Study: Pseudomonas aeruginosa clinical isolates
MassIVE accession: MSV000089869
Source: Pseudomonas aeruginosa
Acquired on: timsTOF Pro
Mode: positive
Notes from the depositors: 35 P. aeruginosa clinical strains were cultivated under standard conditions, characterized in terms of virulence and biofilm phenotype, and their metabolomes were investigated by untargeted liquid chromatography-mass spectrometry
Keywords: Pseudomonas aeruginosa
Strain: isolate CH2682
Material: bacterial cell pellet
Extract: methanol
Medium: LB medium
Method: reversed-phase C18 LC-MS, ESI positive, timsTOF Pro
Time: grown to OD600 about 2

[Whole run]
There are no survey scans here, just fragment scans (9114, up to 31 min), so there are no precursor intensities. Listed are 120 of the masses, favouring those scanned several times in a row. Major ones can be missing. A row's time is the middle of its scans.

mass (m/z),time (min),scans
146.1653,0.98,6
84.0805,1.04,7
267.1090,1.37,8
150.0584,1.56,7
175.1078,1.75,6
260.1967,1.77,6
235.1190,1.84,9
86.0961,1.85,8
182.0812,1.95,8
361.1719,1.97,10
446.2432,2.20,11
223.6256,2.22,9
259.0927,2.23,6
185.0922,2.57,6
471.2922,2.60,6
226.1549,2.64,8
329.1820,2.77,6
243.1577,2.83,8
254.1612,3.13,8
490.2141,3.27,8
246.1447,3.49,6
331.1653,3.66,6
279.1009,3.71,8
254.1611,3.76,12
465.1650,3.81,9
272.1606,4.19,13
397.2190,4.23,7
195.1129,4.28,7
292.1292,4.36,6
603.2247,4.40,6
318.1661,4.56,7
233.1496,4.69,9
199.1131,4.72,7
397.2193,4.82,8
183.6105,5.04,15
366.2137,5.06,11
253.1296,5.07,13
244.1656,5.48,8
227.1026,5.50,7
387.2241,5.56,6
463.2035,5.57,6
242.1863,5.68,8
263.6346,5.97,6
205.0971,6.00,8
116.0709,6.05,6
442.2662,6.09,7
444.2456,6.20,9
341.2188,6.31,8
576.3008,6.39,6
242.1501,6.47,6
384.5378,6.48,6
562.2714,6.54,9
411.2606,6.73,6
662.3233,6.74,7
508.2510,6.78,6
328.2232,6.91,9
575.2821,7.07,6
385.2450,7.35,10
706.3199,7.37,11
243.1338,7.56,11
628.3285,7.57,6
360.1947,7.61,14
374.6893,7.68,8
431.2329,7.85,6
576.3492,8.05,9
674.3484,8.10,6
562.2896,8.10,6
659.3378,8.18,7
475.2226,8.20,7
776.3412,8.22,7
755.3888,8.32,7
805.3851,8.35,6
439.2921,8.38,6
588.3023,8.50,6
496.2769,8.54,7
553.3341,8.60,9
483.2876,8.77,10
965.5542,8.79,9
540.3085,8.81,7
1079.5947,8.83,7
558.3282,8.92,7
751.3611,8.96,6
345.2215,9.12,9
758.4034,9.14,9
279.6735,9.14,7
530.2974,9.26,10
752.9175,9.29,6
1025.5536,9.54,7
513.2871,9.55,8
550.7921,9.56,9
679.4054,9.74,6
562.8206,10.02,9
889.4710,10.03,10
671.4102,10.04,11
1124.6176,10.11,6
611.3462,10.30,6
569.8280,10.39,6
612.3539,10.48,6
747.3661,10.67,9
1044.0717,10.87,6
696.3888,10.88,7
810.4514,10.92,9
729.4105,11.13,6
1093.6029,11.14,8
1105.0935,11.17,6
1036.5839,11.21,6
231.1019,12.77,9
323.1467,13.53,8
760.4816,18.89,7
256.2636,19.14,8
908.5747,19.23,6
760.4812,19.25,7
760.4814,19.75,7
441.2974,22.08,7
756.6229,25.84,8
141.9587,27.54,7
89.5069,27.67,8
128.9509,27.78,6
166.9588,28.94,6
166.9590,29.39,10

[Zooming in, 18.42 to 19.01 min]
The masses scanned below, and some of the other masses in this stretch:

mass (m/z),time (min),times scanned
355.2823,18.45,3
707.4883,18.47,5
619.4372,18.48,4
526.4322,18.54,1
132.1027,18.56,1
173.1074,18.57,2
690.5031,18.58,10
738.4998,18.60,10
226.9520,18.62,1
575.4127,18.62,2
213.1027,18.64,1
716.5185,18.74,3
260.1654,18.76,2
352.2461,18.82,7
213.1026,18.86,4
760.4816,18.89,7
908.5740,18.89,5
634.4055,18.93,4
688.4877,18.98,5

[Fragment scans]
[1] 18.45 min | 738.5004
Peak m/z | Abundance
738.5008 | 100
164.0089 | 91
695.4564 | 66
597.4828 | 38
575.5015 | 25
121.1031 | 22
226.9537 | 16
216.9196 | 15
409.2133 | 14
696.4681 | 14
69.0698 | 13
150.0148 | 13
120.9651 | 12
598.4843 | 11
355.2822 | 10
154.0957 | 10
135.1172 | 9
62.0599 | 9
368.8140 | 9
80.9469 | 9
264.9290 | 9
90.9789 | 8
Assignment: Precursor loses C2H8NO4P to 597.4828. Low-mass fragments fit 135.1172 C10H15+, 69.0698 C5H9+, 62.0599 C2H8NO+.

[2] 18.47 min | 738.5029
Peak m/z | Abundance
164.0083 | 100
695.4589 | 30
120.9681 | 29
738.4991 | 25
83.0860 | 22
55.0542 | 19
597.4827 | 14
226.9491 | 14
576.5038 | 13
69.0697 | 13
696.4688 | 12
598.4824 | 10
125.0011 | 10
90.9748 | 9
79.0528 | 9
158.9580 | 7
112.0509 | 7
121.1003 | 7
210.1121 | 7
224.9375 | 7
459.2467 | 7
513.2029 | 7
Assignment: Best ion formula, uncertain: C39H74NNaO8P+. This ion alone may not settle the call. (p = 0.61).
Peak assignments:
  55.0542 C4H7+
  69.0697 C5H9+
  83.0860 C6H11+
  120.9681 C2H2O4P+
  121.1003 C9H13+
  164.0083 C2H8NNaO4P+
  210.1121 C11H16NO3+
  459.2467 C21H41NaO7P+
  738.4991 precursor

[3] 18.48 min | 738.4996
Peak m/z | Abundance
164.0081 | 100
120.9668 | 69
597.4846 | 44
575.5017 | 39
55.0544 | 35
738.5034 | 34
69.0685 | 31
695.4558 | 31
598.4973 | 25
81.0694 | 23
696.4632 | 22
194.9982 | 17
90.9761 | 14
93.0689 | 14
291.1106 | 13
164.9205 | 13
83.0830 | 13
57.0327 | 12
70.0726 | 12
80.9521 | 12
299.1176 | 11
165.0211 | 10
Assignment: Low-mass fragments fit 81.0694 C6H9+, 55.0544 C4H7+.

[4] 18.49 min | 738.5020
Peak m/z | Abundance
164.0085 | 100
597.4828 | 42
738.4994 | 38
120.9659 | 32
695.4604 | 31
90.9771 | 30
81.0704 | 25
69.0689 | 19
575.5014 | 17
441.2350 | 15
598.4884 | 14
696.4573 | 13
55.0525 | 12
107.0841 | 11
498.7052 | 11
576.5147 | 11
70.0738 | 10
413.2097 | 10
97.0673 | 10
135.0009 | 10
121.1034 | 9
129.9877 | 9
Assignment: A weak lead: PE 34:2, C39H74NO8P, [M+Na]+. This ion alone may not settle the call. (p = 0.53).
Peak assignments:
  81.0704 C6H9+
  164.0085 C2H8NNaO4P+
  413.2097 C21H34O6P+
  575.5014 C35H68NaO4+
  695.4604 C37H69NaO8P+
  696.4573 C36H68NNaO8P+
  738.4994 precursor

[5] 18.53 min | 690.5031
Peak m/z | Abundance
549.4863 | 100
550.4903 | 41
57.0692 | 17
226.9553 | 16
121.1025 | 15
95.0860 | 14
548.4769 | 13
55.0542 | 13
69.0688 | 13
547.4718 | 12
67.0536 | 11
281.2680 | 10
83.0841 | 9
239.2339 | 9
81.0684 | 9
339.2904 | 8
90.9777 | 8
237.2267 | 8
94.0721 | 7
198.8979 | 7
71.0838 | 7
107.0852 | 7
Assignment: Precursor loses C2H8NO4P to 549.4863. Low-mass fragments fit 107.0852 C8H11+, 95.0860 C7H11+, 55.0542 C4H7+.

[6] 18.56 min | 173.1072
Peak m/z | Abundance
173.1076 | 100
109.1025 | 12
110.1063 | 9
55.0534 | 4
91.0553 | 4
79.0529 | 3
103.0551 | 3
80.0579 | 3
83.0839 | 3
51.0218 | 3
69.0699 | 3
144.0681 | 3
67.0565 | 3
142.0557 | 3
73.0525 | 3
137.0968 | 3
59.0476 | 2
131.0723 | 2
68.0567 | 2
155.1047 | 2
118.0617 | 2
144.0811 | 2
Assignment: Ion formula C11H13N2+; adduct and structure open. A better scan would help confirm this.

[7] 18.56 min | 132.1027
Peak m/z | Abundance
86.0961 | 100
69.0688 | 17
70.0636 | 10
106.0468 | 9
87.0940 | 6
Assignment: Precursor loses CH2O2 to 86.0961. Low-mass fragments fit 86.0961 C5H12N+.

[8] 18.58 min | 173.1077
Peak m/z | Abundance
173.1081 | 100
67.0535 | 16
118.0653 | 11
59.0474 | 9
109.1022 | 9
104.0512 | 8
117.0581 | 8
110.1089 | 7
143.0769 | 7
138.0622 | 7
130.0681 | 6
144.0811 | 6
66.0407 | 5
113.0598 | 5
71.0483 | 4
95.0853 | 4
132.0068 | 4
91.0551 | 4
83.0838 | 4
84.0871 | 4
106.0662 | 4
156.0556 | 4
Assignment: Best ion formula, uncertain: C11H13N2+.

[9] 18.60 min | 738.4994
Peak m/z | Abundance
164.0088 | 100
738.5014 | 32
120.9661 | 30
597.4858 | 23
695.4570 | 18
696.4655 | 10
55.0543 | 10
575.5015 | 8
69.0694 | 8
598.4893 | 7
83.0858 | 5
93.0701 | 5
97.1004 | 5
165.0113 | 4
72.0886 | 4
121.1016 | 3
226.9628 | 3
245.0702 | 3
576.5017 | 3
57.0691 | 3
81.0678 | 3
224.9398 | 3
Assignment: Low-mass fragments fit 69.0694 C5H9+, 55.0543 C4H7+.

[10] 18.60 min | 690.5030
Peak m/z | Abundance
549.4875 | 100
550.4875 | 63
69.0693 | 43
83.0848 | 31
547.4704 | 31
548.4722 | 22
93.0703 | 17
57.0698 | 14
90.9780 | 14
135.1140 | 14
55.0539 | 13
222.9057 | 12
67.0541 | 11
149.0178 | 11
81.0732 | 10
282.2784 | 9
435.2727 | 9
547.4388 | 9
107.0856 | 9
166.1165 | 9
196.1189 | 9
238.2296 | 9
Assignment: Low-mass fragments fit 107.0856 C8H11+, 93.0703 C7H9+, 69.0693 C5H9+, 67.0541 C5H7+, 57.0698 C4H9+, 55.0539 C4H7+.

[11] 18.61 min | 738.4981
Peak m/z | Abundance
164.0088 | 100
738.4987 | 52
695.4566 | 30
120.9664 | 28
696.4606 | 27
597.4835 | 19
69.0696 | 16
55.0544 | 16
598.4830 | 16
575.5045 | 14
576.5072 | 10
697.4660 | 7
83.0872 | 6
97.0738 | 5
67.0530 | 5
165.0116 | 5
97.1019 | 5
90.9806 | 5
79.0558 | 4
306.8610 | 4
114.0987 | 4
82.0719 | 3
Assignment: Low-mass fragments fit 69.0696 C5H9+, 55.0544 C4H7+.

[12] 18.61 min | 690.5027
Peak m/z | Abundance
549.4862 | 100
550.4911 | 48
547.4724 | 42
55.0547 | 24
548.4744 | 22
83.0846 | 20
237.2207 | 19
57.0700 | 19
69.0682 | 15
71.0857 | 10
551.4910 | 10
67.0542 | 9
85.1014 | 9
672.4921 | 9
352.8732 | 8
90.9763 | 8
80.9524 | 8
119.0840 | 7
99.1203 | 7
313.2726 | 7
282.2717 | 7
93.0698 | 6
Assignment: Low-mass fragments fit 93.0698 C7H9+, 85.1014 C6H13+, 71.0857 C5H11+, 67.0542 C5H7+, 57.0700 C4H9+, 55.0547 C4H7+.

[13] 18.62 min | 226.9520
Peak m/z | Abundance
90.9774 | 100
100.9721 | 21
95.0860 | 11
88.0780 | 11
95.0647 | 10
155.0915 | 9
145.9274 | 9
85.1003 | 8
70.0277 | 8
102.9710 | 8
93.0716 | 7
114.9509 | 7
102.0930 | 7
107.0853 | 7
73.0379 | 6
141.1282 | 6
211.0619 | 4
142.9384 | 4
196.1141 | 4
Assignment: Likely salt cluster ion. A better scan would help confirm this. (p = 0.95)

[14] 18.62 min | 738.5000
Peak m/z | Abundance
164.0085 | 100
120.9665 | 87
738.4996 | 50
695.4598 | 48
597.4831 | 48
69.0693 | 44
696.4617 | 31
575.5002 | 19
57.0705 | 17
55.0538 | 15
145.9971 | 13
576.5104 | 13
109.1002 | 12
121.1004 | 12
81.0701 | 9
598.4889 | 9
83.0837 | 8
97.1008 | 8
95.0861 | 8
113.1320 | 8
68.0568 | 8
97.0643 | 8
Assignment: Precursor loses C2H8NO4P to 597.4831. Low-mass fragments fit 113.1320 C8H17+, 97.1008 C7H13+, 95.0861 C7H11+, 81.0701 C6H9+, 69.0693 C5H9+, 57.0705 C4H9+, 55.0538 C4H7+.

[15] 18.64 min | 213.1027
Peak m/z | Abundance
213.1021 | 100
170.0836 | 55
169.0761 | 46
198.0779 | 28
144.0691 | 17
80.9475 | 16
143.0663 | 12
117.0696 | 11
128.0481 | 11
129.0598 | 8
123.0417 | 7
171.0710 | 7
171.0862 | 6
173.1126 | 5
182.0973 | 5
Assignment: Ion C13H13N2O+, likely [M+H]+ of C13H12N2O; structure open. A better scan would help confirm this. (p = 0.87).
Chance of each structure for C13H12N2O [M+H]+:
  Harmine, COc1ccc2c(c1)[nH]c1c(C)nccc12: 35%
  6-Methoxyharman, COc1ccc2[nH]c3c(C)nccc3c2c1: 17%
  7-methoxy-1-methyl-2H-pyrido[3,4-b]indole, COc1ccc2c3cc[nH]c(C)c-3nc2c1: 6%
  7-methoxy-1-methyl-5H-pyrido[4,3-b]indole, COc1ccc2c(c1)[nH]c1ccnc(C)c12: 3%
  something else: 39%
Peak assignments:
  117.0696 C9H9+
  144.0691 C9H8N2+•
  169.0761 C11H9N2+
  170.0836 C11H10N2+•
  213.1021 precursor

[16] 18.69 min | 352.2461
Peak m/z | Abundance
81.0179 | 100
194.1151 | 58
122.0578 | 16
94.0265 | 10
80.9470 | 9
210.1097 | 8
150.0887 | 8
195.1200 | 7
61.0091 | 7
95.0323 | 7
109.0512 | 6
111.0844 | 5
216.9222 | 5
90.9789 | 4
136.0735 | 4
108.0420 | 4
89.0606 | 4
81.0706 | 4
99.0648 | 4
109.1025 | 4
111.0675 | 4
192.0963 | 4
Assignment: Ion C18H35NNaO4+, likely [M+Na]+ of C18H35NO4; structure open. (p = 0.73).
Chance of each structure for C18H35NO4 [M+Na]+:
  CCCCCCCCC1OOC(CCCCCCCC(N)=O)O1 (in silico): 19%
  something else: 81%
Peak assignments:
  94.0265 C3H5NNaO+
  108.0420 C4H7NNaO+
  122.0578 C5H9NNaO+
  136.0735 C6H11NNaO+
  150.0887 C7H13NNaO+
  194.1151 C9H17NNaO2+
  210.1097 C9H17NNaO3+

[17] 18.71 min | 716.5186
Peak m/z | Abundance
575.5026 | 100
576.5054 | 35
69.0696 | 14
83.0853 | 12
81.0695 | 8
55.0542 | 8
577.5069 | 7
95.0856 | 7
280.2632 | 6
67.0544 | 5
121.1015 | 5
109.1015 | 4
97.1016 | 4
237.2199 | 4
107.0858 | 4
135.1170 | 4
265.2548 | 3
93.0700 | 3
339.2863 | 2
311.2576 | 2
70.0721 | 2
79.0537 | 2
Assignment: Low-mass fragments fit 95.0856 C7H11+, 83.0853 C6H11+, 81.0695 C6H9+, 69.0696 C5H9+, 55.0542 C4H7+.

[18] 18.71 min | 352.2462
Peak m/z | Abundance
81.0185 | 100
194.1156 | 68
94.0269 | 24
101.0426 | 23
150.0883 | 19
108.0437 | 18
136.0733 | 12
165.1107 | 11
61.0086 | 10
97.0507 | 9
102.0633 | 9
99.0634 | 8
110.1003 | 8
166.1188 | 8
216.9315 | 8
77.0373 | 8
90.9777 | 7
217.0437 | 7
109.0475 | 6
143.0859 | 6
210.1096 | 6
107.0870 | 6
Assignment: Best ion formula, uncertain: C18H35NNaO4+. A better scan would help confirm this. (p = 0.73).
Chance of each structure for C18H35NO4 [M+Na]+:
  CCCCCCCCC1OOC(CCCCCCCC(N)=O)O1 (in silico): 11%
  something else: 89%
Peak assignments:
  94.0269 C3H5NNaO+
  108.0437 C6H6NO+
  136.0733 C6H11NNaO+
  143.0859 C11H11+
  150.0883 C7H13NNaO+
  194.1156 C9H17NNaO2+
  210.1096 C9H17NNaO3+

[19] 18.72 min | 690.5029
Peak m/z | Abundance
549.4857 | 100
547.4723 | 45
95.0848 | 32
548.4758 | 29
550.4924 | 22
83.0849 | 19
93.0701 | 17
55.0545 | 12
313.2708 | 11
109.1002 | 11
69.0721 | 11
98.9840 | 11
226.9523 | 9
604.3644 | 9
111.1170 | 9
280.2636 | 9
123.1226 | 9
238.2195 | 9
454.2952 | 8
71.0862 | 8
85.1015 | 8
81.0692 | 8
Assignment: Precursor loses C2H8NO4P to 549.4857. Low-mass fragments fit 111.1170 C8H15+, 93.0701 C7H9+, 85.1015 C6H13+, 71.0862 C5H11+, 55.0545 C4H7+.

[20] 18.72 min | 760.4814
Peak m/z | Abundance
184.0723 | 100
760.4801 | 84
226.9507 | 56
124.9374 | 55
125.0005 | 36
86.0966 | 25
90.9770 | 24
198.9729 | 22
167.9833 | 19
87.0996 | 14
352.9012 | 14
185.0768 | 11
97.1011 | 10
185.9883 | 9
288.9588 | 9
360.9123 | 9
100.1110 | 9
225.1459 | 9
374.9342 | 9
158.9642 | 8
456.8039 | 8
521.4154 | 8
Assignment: Low-mass fragments fit 97.1011 C7H13+, 86.0966 C5H12N+.

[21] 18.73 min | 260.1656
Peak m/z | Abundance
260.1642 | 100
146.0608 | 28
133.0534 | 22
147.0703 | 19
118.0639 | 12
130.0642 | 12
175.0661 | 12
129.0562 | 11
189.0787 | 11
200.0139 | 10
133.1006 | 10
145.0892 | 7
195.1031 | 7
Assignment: Ion formula C16H22NO2+; adduct and structure open. A better scan would help confirm this.

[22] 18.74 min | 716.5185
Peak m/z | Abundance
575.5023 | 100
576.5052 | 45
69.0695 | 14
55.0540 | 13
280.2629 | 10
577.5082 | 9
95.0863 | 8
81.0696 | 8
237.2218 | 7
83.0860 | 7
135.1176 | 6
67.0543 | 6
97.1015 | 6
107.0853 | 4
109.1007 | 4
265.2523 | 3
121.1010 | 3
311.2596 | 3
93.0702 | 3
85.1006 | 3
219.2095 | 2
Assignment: Low-mass fragments fit 135.1176 C10H15+, 97.1015 C7H13+, 95.0863 C7H11+, 83.0860 C6H11+, 81.0696 C6H9+, 69.0695 C5H9+, 67.0543 C5H7+, 55.0540 C4H7+.

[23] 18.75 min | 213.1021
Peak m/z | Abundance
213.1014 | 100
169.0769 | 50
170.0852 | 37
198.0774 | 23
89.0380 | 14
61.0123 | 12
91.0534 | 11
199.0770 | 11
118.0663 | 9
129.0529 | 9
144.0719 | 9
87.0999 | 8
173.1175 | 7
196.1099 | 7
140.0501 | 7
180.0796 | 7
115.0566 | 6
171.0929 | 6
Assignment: Ion C13H13N2O+, likely [M+H]+ of C13H12N2O; structure open.

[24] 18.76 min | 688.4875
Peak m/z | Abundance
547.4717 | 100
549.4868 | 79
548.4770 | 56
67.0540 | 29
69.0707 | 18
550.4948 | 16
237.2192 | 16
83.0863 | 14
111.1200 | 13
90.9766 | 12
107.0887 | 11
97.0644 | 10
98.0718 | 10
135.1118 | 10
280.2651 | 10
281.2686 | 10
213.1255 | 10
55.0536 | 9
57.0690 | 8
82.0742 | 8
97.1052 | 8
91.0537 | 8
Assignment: Low-mass fragments fit 91.0537 C7H7+, 67.0540 C5H7+.

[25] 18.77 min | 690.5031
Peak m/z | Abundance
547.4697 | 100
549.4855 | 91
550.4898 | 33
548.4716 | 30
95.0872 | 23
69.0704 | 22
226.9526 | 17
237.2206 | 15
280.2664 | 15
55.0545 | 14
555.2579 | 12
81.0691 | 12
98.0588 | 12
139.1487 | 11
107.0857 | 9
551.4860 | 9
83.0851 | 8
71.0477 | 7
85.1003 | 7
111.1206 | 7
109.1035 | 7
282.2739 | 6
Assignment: Precursor loses C2H8NO4P to 549.4855. Low-mass fragments fit 139.1487 C10H19+, 107.0857 C8H11+, 83.0851 C6H11+, 69.0704 C5H9+, 55.0545 C4H7+.

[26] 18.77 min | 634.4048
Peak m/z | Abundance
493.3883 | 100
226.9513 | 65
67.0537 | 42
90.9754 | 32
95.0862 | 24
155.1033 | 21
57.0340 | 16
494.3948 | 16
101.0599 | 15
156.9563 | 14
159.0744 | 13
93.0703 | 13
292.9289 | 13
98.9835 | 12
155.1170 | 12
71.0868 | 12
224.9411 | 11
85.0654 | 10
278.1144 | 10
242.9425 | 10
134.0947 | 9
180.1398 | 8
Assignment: Best ion formula, uncertain: C32H61NO9P+.
Peak assignments:
  57.0340 C3H5O+
  67.0537 C5H7+
  85.0654 C5H9O+
  93.0703 C7H9+
  95.0862 C7H11+
  98.9835 H4O4P+
  101.0599 C5H9O2+
  156.9563 C4NO4P+•
  278.1144 C11H21NO5P+
  493.3883 C30H53O5+

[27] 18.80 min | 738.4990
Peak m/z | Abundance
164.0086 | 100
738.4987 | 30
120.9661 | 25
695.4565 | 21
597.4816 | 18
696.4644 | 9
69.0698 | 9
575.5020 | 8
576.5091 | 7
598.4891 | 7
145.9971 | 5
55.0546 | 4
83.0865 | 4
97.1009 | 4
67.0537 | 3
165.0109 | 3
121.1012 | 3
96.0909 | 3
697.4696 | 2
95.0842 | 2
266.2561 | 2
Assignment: Precursor loses C2H8NO4P to 597.4816. Low-mass fragments fit 69.0698 C5H9+.

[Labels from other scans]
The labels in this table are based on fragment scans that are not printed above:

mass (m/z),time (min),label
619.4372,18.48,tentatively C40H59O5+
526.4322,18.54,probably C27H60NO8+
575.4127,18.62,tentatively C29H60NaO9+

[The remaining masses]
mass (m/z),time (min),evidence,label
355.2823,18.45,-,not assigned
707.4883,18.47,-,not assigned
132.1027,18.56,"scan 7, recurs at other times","not assigned (perhaps background, or a peak's tail)"
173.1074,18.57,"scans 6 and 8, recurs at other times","probably C11H13N2+ (perhaps background, or a peak's tail)"
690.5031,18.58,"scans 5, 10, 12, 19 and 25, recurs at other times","not assigned (perhaps background, or a peak's tail)"
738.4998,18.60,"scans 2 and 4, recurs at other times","tentatively PE 34:2, C39H74NO8P [M+Na]+ (perhaps background, or a peak's tail)"
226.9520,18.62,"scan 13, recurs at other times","probably a salt cluster ion (perhaps background, or a peak's tail)"
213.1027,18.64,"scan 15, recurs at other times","probably C13H12N2O [M+H]+ (perhaps background, or a peak's tail)"
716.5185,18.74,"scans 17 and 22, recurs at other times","not assigned (perhaps background, or a peak's tail)"
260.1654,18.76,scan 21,probably C16H22NO2+
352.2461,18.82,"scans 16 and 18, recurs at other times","probably C18H35NO4 [M+Na]+ (perhaps background, or a peak's tail)"
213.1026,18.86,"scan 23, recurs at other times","probably C13H12N2O [M+H]+ (perhaps background, or a peak's tail)"
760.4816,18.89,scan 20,not assigned
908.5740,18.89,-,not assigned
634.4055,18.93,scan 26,tentatively C32H61NO9P+
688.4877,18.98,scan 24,not assigned